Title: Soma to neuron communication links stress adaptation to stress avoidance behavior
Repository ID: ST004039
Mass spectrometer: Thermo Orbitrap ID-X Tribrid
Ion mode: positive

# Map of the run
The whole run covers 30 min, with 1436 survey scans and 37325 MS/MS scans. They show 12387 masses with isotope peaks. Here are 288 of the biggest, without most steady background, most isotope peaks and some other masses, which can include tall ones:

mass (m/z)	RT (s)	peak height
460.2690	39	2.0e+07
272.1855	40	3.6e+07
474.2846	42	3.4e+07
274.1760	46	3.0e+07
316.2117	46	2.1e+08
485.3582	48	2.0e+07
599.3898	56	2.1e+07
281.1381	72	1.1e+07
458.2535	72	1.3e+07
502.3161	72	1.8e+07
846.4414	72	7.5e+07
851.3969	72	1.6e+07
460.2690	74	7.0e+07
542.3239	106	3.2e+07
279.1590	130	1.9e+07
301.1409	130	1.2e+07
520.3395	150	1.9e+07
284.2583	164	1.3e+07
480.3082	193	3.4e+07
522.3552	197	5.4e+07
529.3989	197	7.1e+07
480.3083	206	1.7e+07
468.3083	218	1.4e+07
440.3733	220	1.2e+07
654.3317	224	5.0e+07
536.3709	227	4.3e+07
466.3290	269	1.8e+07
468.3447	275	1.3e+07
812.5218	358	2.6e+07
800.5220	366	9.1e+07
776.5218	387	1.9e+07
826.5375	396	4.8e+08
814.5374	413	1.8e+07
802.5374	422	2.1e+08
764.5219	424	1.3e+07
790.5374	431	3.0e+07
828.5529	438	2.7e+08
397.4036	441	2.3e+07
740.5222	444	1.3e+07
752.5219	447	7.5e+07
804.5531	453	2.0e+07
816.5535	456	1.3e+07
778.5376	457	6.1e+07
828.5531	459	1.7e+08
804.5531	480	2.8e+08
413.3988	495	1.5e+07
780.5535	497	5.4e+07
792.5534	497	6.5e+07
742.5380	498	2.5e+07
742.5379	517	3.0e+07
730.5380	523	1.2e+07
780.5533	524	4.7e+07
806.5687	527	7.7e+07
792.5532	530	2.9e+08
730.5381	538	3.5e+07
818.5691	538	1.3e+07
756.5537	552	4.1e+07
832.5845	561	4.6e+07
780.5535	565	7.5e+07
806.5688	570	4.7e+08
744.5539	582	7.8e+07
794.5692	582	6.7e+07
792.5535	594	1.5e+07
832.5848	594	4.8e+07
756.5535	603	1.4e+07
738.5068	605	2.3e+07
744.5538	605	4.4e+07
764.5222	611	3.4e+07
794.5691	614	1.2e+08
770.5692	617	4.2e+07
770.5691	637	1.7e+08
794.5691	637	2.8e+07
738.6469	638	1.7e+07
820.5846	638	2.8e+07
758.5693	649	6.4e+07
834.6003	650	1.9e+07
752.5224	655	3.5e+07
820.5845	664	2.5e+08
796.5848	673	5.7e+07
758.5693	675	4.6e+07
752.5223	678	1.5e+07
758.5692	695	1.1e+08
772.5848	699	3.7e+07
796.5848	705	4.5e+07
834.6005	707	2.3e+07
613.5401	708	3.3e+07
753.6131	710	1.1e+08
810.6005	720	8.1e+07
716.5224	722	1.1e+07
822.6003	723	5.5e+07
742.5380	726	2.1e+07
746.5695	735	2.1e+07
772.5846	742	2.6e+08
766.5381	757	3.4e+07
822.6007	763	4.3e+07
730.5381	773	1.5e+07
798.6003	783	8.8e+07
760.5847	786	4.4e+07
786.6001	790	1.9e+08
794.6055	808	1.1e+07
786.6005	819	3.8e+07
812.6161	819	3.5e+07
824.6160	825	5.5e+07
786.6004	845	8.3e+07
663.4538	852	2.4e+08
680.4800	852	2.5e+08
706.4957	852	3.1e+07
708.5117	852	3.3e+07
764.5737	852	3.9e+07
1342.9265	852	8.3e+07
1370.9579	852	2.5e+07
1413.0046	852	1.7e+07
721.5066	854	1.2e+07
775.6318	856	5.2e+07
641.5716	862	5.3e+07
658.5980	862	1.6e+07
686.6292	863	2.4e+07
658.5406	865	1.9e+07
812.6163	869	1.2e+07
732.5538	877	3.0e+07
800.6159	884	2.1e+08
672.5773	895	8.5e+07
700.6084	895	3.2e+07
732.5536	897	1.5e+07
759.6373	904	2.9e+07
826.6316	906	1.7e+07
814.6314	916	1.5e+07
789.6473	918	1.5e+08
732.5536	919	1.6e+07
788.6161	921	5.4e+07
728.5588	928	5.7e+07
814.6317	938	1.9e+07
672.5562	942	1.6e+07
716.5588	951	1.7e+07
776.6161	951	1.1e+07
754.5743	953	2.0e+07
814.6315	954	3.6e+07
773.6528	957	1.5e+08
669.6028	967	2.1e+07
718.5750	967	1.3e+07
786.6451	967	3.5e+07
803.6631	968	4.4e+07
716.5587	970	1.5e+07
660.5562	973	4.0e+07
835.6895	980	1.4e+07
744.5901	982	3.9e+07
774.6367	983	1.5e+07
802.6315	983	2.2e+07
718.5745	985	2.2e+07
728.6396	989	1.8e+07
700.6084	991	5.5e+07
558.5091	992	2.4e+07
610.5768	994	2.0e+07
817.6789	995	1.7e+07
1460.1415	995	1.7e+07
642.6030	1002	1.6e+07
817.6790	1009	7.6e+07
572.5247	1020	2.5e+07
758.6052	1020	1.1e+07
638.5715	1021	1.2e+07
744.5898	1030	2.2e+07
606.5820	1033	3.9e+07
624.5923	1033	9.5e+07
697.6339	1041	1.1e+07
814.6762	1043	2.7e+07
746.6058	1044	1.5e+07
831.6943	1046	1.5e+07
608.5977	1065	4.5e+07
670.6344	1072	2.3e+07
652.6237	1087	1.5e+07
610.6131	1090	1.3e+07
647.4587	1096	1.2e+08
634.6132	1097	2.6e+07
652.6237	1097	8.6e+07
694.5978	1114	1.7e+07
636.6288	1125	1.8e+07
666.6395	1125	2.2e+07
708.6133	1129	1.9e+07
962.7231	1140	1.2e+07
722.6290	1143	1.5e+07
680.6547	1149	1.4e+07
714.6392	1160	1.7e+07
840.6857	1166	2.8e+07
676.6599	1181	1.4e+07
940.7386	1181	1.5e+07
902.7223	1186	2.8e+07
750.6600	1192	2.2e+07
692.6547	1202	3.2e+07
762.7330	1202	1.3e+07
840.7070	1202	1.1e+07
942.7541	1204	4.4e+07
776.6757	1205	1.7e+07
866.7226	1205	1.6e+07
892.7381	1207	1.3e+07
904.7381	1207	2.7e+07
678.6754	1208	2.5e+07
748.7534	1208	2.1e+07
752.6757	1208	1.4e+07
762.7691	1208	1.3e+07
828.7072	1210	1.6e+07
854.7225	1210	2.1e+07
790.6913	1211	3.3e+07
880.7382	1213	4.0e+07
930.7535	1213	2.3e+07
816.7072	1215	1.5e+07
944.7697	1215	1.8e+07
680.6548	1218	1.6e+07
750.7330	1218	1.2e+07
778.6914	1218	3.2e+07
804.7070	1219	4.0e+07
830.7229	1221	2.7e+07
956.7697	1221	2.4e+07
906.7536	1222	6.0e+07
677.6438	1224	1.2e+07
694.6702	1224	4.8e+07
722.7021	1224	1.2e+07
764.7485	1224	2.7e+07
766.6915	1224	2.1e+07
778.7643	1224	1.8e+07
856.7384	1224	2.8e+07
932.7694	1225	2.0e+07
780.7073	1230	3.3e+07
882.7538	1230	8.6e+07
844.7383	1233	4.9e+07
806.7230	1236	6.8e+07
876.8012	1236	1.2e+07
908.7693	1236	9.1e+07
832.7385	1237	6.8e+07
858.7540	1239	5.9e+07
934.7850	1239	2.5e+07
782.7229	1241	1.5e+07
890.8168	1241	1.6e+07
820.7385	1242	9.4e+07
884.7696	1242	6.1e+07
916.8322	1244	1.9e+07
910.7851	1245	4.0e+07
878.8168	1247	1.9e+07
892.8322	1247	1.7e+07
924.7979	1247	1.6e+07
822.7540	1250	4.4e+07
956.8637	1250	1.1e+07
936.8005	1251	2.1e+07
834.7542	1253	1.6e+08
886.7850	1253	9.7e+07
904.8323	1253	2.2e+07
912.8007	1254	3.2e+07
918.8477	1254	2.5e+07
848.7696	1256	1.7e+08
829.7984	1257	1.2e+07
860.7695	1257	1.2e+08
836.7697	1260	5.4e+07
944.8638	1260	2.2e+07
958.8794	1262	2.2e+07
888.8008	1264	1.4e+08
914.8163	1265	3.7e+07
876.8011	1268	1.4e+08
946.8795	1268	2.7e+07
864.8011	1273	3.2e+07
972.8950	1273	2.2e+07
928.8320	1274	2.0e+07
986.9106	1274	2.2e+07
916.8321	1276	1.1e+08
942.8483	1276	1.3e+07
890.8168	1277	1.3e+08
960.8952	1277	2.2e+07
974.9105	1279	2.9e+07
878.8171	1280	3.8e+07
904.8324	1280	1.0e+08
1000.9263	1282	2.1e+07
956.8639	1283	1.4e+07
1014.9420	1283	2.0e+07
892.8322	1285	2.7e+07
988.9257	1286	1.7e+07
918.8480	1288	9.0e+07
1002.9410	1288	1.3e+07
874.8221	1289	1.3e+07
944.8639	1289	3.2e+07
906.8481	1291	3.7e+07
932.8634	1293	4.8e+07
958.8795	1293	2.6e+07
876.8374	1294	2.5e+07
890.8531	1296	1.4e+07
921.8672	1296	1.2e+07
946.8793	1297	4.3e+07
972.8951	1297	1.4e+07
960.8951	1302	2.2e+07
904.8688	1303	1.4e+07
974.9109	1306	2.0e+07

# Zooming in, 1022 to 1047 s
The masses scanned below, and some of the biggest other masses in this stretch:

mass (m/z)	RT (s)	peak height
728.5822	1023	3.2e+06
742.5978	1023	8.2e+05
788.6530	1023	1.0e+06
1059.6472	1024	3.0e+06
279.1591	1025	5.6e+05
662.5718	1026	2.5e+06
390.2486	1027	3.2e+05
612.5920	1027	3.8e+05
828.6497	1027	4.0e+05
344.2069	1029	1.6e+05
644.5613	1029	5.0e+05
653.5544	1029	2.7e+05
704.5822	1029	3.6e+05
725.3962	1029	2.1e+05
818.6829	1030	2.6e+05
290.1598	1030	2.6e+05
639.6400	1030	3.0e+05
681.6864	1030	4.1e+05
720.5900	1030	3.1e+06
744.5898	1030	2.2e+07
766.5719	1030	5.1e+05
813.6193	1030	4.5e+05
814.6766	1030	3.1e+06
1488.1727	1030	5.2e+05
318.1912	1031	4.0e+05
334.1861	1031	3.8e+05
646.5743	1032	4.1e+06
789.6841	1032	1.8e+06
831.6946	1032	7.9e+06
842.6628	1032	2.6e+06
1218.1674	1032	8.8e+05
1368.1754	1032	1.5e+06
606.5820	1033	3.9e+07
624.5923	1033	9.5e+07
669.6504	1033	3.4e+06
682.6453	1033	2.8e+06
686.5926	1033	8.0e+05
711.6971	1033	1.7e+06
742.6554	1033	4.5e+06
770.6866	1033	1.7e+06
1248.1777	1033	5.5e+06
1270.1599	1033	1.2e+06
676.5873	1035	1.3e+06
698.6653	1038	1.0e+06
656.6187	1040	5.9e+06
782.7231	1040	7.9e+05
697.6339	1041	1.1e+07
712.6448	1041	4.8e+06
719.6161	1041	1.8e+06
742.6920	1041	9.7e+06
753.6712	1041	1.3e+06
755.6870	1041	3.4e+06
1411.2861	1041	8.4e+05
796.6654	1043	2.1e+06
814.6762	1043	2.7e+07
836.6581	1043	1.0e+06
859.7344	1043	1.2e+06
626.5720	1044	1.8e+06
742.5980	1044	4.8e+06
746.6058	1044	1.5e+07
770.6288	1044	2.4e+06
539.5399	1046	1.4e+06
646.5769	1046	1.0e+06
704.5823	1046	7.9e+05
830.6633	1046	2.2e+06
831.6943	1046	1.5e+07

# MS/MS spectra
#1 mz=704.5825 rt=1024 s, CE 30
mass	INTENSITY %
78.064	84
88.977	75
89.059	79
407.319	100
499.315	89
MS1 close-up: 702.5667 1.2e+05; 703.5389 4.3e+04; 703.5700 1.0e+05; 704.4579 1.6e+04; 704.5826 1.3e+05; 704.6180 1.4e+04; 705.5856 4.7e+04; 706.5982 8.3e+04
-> Ion formula probably C43H78NO6+. This scan alone may not settle the call. Much of the strong signal is not assigned to this ion.

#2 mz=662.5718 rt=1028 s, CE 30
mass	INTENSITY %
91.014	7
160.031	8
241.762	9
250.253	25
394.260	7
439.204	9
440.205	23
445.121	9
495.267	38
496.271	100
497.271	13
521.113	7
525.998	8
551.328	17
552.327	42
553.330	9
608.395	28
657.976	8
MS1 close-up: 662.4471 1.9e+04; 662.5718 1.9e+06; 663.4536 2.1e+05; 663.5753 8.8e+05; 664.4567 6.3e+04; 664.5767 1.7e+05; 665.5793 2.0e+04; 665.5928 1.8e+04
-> Ion formula C41H76NO5+; adduct and structure open. This scan alone may not settle the call. Much of the strong signal is not assigned to this ion.

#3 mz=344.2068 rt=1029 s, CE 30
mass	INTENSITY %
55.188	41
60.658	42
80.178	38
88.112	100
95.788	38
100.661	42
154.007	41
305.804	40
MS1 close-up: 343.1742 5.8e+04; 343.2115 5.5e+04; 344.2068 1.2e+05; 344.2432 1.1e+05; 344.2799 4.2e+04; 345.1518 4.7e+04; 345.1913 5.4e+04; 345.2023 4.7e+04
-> Ion formula probably C17H30NO6+. Another ion of the same compound would help confirm this. Much of the strong signal is not assigned to this ion. The spectrum may be mixed.

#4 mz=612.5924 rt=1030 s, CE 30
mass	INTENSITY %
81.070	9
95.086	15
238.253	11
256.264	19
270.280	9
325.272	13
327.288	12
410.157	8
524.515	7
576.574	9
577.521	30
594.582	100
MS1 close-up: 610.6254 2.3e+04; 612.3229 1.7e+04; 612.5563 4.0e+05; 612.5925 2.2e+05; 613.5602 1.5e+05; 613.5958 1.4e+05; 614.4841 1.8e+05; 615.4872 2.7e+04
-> Ion C38H78NO4+, likely [M+H]+ of C38H77NO4; structure open. Likely class: Sphingolipids. The spectrum may be mixed.
Peaks:
- 81.070 C6H9+
- 95.086 C7H11+
- 238.253 C16H32N+
- 325.272 C20H37O3+
- 327.288 C20H39O3+
- 594.582 C38H76NO3+ loss of H2O

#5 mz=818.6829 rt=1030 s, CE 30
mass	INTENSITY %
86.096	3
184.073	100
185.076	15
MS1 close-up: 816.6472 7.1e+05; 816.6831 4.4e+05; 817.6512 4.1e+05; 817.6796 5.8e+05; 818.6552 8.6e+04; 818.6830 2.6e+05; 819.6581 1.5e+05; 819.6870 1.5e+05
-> Probably PC O-38:2, C46H90NO7P, as [M+NH4]+. What was isolated is the M+1 isotope of that ion.

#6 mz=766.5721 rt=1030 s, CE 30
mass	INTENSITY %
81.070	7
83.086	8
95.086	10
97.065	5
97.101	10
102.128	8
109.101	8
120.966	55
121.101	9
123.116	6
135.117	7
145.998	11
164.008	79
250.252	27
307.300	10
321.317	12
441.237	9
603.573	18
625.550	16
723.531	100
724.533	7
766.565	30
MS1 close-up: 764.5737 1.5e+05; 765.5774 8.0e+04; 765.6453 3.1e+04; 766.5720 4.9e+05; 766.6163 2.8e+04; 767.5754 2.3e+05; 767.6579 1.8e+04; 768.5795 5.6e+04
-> Ion formula probably C42H82NNaO7P+.

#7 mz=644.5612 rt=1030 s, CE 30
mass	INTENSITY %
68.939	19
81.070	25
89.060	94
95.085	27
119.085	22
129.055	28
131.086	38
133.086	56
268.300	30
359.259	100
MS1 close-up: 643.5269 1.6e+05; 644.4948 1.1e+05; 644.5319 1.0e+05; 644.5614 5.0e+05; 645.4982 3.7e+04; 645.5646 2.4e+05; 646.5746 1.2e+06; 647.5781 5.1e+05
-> Ion formula probably C41H74NO4+.
Peaks:
- 81.070 C6H9+
- 95.085 C7H11+
- 119.085 C9H11+
- 129.055 C6H9O3+
- 131.086 C10H11+
- 268.300 C18H38N+

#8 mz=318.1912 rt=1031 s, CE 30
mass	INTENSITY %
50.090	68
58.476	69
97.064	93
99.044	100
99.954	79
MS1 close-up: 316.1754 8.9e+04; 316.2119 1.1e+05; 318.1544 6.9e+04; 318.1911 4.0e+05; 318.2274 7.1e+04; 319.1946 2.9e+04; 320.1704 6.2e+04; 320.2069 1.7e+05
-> Ion formula probably C15H28NO6+. Much of the strong signal is not assigned to this ion.

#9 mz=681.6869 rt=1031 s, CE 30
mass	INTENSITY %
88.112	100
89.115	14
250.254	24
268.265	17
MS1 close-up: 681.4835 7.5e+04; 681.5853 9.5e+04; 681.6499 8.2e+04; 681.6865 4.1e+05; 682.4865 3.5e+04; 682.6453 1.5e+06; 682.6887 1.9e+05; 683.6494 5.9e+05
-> Tentatively the lipid Cer 43:1;O2 (C43H85NO3, [M+NH4]+). This scan alone may not settle the call.
Peaks:
- 88.112 C5H14N+

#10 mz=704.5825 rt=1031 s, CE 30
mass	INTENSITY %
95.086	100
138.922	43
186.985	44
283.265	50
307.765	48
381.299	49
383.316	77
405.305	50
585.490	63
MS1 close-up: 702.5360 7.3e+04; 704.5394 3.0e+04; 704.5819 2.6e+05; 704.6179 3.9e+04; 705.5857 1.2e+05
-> Ion formula probably C43H78NO6+.
Peaks:
- 95.086 C7H11+
- 381.299 C23H41O4+
- 383.316 C23H43O4+
- 585.490 C41H63NO+•

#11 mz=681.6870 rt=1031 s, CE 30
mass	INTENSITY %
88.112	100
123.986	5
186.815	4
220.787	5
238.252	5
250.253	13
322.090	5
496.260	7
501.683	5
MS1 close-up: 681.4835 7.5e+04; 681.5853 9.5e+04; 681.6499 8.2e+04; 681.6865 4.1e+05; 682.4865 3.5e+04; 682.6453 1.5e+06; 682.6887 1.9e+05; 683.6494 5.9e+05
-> Tentatively the lipid Cer 43:1;O2 (C43H85NO3, [M+NH4]+). This scan alone may not settle the call.
Peaks:
- 88.112 C5H14N+
- 238.252 C16H32N+
- 250.253 C17H32N+

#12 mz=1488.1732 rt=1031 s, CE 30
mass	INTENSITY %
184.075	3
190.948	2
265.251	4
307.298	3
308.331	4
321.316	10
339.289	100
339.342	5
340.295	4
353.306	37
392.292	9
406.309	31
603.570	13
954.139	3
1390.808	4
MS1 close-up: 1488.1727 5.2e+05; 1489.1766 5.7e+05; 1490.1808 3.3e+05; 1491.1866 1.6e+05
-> Ion formula probably C84H165N2O14P2+.
Peaks:
- 339.289 C21H39O3+
- 392.292 C20H43NO4P+
- 406.309 C28H40NO+

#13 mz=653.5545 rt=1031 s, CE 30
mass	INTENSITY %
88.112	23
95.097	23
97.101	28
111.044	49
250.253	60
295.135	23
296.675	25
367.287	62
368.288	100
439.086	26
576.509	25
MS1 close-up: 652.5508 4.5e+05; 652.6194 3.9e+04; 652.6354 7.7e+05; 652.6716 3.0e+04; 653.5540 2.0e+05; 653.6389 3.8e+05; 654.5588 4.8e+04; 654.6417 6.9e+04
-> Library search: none. No formula scored well. Fragments with one fitting formula: 111.044 C6H7O2+, 97.101 C7H13+, 88.112 C5H14N+. The spectrum may be mixed.

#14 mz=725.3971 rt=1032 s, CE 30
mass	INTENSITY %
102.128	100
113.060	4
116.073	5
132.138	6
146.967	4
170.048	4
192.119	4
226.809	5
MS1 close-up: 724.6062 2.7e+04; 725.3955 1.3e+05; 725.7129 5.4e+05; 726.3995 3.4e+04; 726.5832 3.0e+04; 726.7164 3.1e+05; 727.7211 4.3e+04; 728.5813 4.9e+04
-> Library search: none. No formula scored well. Fragments with one fitting formula: 132.138 C7H18NO+, 102.128 C6H16N+. The spectrum may be mixed.

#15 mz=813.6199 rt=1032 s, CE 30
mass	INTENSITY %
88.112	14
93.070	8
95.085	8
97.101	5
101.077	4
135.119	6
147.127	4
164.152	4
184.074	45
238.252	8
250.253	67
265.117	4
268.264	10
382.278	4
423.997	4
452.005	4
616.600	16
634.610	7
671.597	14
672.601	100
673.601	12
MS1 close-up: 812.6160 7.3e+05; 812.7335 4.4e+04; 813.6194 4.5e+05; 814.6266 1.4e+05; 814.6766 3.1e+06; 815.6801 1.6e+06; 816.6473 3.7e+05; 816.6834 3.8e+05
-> Ion formula C46H87NO8P+; adduct and structure open. Likely class: Glycerophospholipids. What was isolated is the M+1 isotope of that ion.

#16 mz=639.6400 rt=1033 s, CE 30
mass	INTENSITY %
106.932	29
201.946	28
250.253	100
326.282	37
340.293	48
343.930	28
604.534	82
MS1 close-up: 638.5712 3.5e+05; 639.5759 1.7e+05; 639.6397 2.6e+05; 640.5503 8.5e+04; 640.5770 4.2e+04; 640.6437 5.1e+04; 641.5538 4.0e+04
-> Tentatively the lipid Cer 40:1;O2 (C40H79NO3, [M+NH4]+). Much of the strong signal is not assigned to this ion.

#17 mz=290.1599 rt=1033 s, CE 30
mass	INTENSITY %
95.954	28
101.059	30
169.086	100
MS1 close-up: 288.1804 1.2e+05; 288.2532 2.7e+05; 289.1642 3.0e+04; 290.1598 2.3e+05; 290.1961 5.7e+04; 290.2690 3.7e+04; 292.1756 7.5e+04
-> Ion C13H24NO6+, likely [M+NH4]+ of C13H20O6; structure open. This scan alone may not settle the call.
Peaks:
- 101.059 C5H9O2+
- 169.086 C9H13O3+

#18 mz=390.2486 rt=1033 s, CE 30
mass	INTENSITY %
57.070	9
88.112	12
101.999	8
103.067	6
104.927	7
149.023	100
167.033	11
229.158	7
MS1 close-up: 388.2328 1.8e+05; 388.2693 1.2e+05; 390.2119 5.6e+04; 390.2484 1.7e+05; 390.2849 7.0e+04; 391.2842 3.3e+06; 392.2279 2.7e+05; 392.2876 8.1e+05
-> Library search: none. No formula scored well. Fragments with one fitting formula: 88.112 C5H14N+, 57.070 C4H9+.

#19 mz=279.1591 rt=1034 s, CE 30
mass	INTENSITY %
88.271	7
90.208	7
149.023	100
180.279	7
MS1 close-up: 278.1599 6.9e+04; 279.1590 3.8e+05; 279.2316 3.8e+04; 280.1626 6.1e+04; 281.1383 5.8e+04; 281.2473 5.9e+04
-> Ion formula C16H23O4+; adduct and structure open. Likely class: Benzene and substituted derivatives. This scan alone may not settle the call.
Candidates for C16H22O4 [M+H]+, with the chance of each:
- Dibutyl phthalate, CCCCOC(=O)c1ccccc1C(=O)OCCCC, p=0.23
- Diisobutyl phthalate, CC(C)COC(=O)c1ccccc1C(=O)OCC(C)C, p=0.07
- Octyl hydrogen phthalate, CCCCCCCCOC(=O)c1ccccc1C(=O)O, p=0.05
- not listed, p=0.65
Peaks:
- 149.023 C8H5O3+

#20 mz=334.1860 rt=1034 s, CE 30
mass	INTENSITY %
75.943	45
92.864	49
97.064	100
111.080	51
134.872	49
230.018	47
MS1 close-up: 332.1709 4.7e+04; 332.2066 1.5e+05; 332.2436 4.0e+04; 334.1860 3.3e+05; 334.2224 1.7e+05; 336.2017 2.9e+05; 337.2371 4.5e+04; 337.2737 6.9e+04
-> Ion formula probably C15H28NO7+. This scan alone may not settle the call. Much of the strong signal is not assigned to this ion.

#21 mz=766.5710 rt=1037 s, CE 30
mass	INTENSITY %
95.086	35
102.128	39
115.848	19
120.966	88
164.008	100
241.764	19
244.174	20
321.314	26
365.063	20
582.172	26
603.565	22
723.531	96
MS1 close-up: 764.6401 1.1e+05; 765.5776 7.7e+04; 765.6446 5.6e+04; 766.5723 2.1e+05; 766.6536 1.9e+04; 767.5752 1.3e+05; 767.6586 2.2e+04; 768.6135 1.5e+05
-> Ion C42H82NNaO7P+, likely [M+Na]+ of C42H82NO7P; structure open. Likely class: Glycerophospholipids.
Peaks:
- 95.086 C7H11+
- 102.128 C6H16N+
- 164.008 C2H8NNaO4P+
- 321.314 C22H41O+
- 723.531 C40H77NaO7P+ loss of C2H5N

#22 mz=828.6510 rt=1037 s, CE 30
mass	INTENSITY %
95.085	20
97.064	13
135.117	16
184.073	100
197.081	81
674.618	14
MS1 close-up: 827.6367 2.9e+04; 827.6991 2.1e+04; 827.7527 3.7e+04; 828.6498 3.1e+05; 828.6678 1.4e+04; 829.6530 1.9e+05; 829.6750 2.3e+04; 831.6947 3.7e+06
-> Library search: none. No formula scored well. Fragments with one fitting formula: 135.117 C10H15+, 95.085 C7H11+.

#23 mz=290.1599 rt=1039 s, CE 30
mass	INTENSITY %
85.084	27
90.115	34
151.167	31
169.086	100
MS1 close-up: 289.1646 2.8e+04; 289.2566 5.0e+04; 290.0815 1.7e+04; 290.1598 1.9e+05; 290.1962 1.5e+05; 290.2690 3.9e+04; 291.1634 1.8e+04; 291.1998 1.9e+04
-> Ion formula C13H24NO6+; adduct and structure open. This scan alone may not settle the call. The spectrum may be mixed.
Candidates for C13H23NO6 [M+H]+, with the chance of each:
- diethyl 2-[(2S)-4-methyl-1-nitropentan-2-yl]propanedioate, CCOC(=O)C(C(=O)OCC)C(CC(C)C)C[N+](=O)[O-], p=0.22
- not listed, p=0.78
Peaks:
- 169.086 C9H13O3+

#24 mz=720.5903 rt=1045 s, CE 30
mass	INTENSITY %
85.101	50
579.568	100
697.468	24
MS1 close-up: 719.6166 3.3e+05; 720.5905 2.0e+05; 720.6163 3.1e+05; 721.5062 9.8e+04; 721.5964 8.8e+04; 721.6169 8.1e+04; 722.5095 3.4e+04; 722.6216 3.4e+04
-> Ion formula C40H83NO7P+; adduct and structure open. The spectrum may be mixed.

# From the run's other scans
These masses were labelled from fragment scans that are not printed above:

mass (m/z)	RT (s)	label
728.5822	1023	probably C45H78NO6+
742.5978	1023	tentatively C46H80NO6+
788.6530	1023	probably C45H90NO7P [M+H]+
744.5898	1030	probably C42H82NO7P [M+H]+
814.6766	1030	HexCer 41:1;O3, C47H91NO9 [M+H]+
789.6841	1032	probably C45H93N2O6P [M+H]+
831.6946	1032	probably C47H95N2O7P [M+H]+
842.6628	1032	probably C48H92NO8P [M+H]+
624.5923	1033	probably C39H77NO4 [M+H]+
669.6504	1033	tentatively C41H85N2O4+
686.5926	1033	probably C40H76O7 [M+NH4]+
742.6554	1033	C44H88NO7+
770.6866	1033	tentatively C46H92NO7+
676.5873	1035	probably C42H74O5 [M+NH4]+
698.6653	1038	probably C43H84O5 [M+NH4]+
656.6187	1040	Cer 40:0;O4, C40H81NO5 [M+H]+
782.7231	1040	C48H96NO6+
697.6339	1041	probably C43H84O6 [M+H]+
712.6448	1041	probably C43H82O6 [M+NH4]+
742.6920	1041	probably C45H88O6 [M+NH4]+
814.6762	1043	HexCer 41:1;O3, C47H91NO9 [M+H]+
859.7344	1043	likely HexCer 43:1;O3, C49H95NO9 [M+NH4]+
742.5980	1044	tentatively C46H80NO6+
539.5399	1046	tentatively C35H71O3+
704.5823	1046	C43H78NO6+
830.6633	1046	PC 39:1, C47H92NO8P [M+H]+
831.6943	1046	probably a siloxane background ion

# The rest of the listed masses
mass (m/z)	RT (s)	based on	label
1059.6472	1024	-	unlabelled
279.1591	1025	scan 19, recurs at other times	probably C16H23O4+ (perhaps background, or a peak's tail)
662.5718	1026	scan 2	probably C41H76NO5+ (the spectrum may be mixed)
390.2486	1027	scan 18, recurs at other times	unlabelled (perhaps background, or a peak's tail)
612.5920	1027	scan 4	probably C38H77NO4 [M+H]+ (the spectrum may be mixed)
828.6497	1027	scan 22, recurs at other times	unlabelled (perhaps background, or a peak's tail)
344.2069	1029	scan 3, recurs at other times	tentatively C17H30NO6+ (the spectrum may be mixed) (perhaps background, or a peak's tail)
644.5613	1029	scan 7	tentatively C41H74NO4+
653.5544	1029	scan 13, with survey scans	probably an isotope peak of 652.5508
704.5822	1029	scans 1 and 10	tentatively C43H78NO6+ (the spectrum may be mixed)
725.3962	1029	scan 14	unlabelled
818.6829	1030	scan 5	perhaps an isotope peak of C46H94N2O7P+
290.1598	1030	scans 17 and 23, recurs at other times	probably C13H20O6 [M+NH4]+ (perhaps background, or a peak's tail)
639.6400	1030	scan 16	tentatively Cer 40:1;O2, C40H79NO3 [M+NH4]+ (the spectrum may be mixed)
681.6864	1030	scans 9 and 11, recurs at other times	tentatively Cer 43:1;O2, C43H85NO3 [M+NH4]+ (perhaps background, or a peak's tail)
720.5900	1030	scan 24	probably C40H83NO7P+ (the spectrum may be mixed)
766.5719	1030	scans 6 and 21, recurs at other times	probably C42H82NO7P [M+Na]+ (perhaps background, or a peak's tail)
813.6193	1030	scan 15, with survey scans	probably an isotope peak of 812.6161
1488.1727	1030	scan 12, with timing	probably [2M+H]+ of the molecule that gives 744.5898 (C42H82NO7P)
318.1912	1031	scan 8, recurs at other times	tentatively C15H28NO6+ (the spectrum may be mixed) (perhaps background, or a peak's tail)
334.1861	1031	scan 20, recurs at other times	tentatively C15H28NO7+ (the spectrum may be mixed) (perhaps background, or a peak's tail)
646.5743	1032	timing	probably [M+Na]+ of the molecule that gives 624.5923 (C39H77NO4)
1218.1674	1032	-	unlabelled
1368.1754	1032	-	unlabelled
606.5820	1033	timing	probably [M+H-H2O]+ of the molecule that gives 624.5923 (C39H77NO4)
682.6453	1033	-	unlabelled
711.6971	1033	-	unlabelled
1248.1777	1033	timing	probably [2M+H]+ of the molecule that gives 624.5923 (C39H77NO4)
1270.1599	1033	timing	probably [2M+Na]+ of the molecule that gives 624.5923 (C39H77NO4)
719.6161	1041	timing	probably [M+Na]+ of the molecule that gives 697.6339 (C43H84O6)
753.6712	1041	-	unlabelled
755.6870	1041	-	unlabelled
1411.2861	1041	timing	probably [2M+NH4]+ of the molecule that gives 697.6339 (C43H84O6)
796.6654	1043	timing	probably [M+H-H2O]+ of the molecule that gives 814.6762 (HexCer 41:1;O3)
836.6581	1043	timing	probably [M+Na]+ of the molecule that gives 814.6762 (HexCer 41:1;O3)
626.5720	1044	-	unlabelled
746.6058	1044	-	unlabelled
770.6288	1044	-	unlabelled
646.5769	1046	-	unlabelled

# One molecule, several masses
- At 1030 s, 2 masses probably come from one molecule, C42H82NO7P: 744.5898 [M+H]+ and 1488.1727 [2M+H]+.
- At 1033 s, 5 masses probably come from one molecule, C39H77NO4: 624.5923 [M+H]+, 646.5743 [M+Na]+, 606.5820 [M+H-H2O]+, 1248.1777 [2M+H]+ and 1270.1599 [2M+Na]+.
- At 1041 s, 3 masses probably come from one molecule, C43H84O6: 697.6339 [M+H]+, 719.6161 [M+Na]+ and 1411.2861 [2M+NH4]+.
- At 1043 s, 3 masses probably come from one molecule, HexCer 41:1;O3 (C47H91NO9): 814.6762 [M+H]+, 836.6581 [M+Na]+ and 796.6654 [M+H-H2O]+.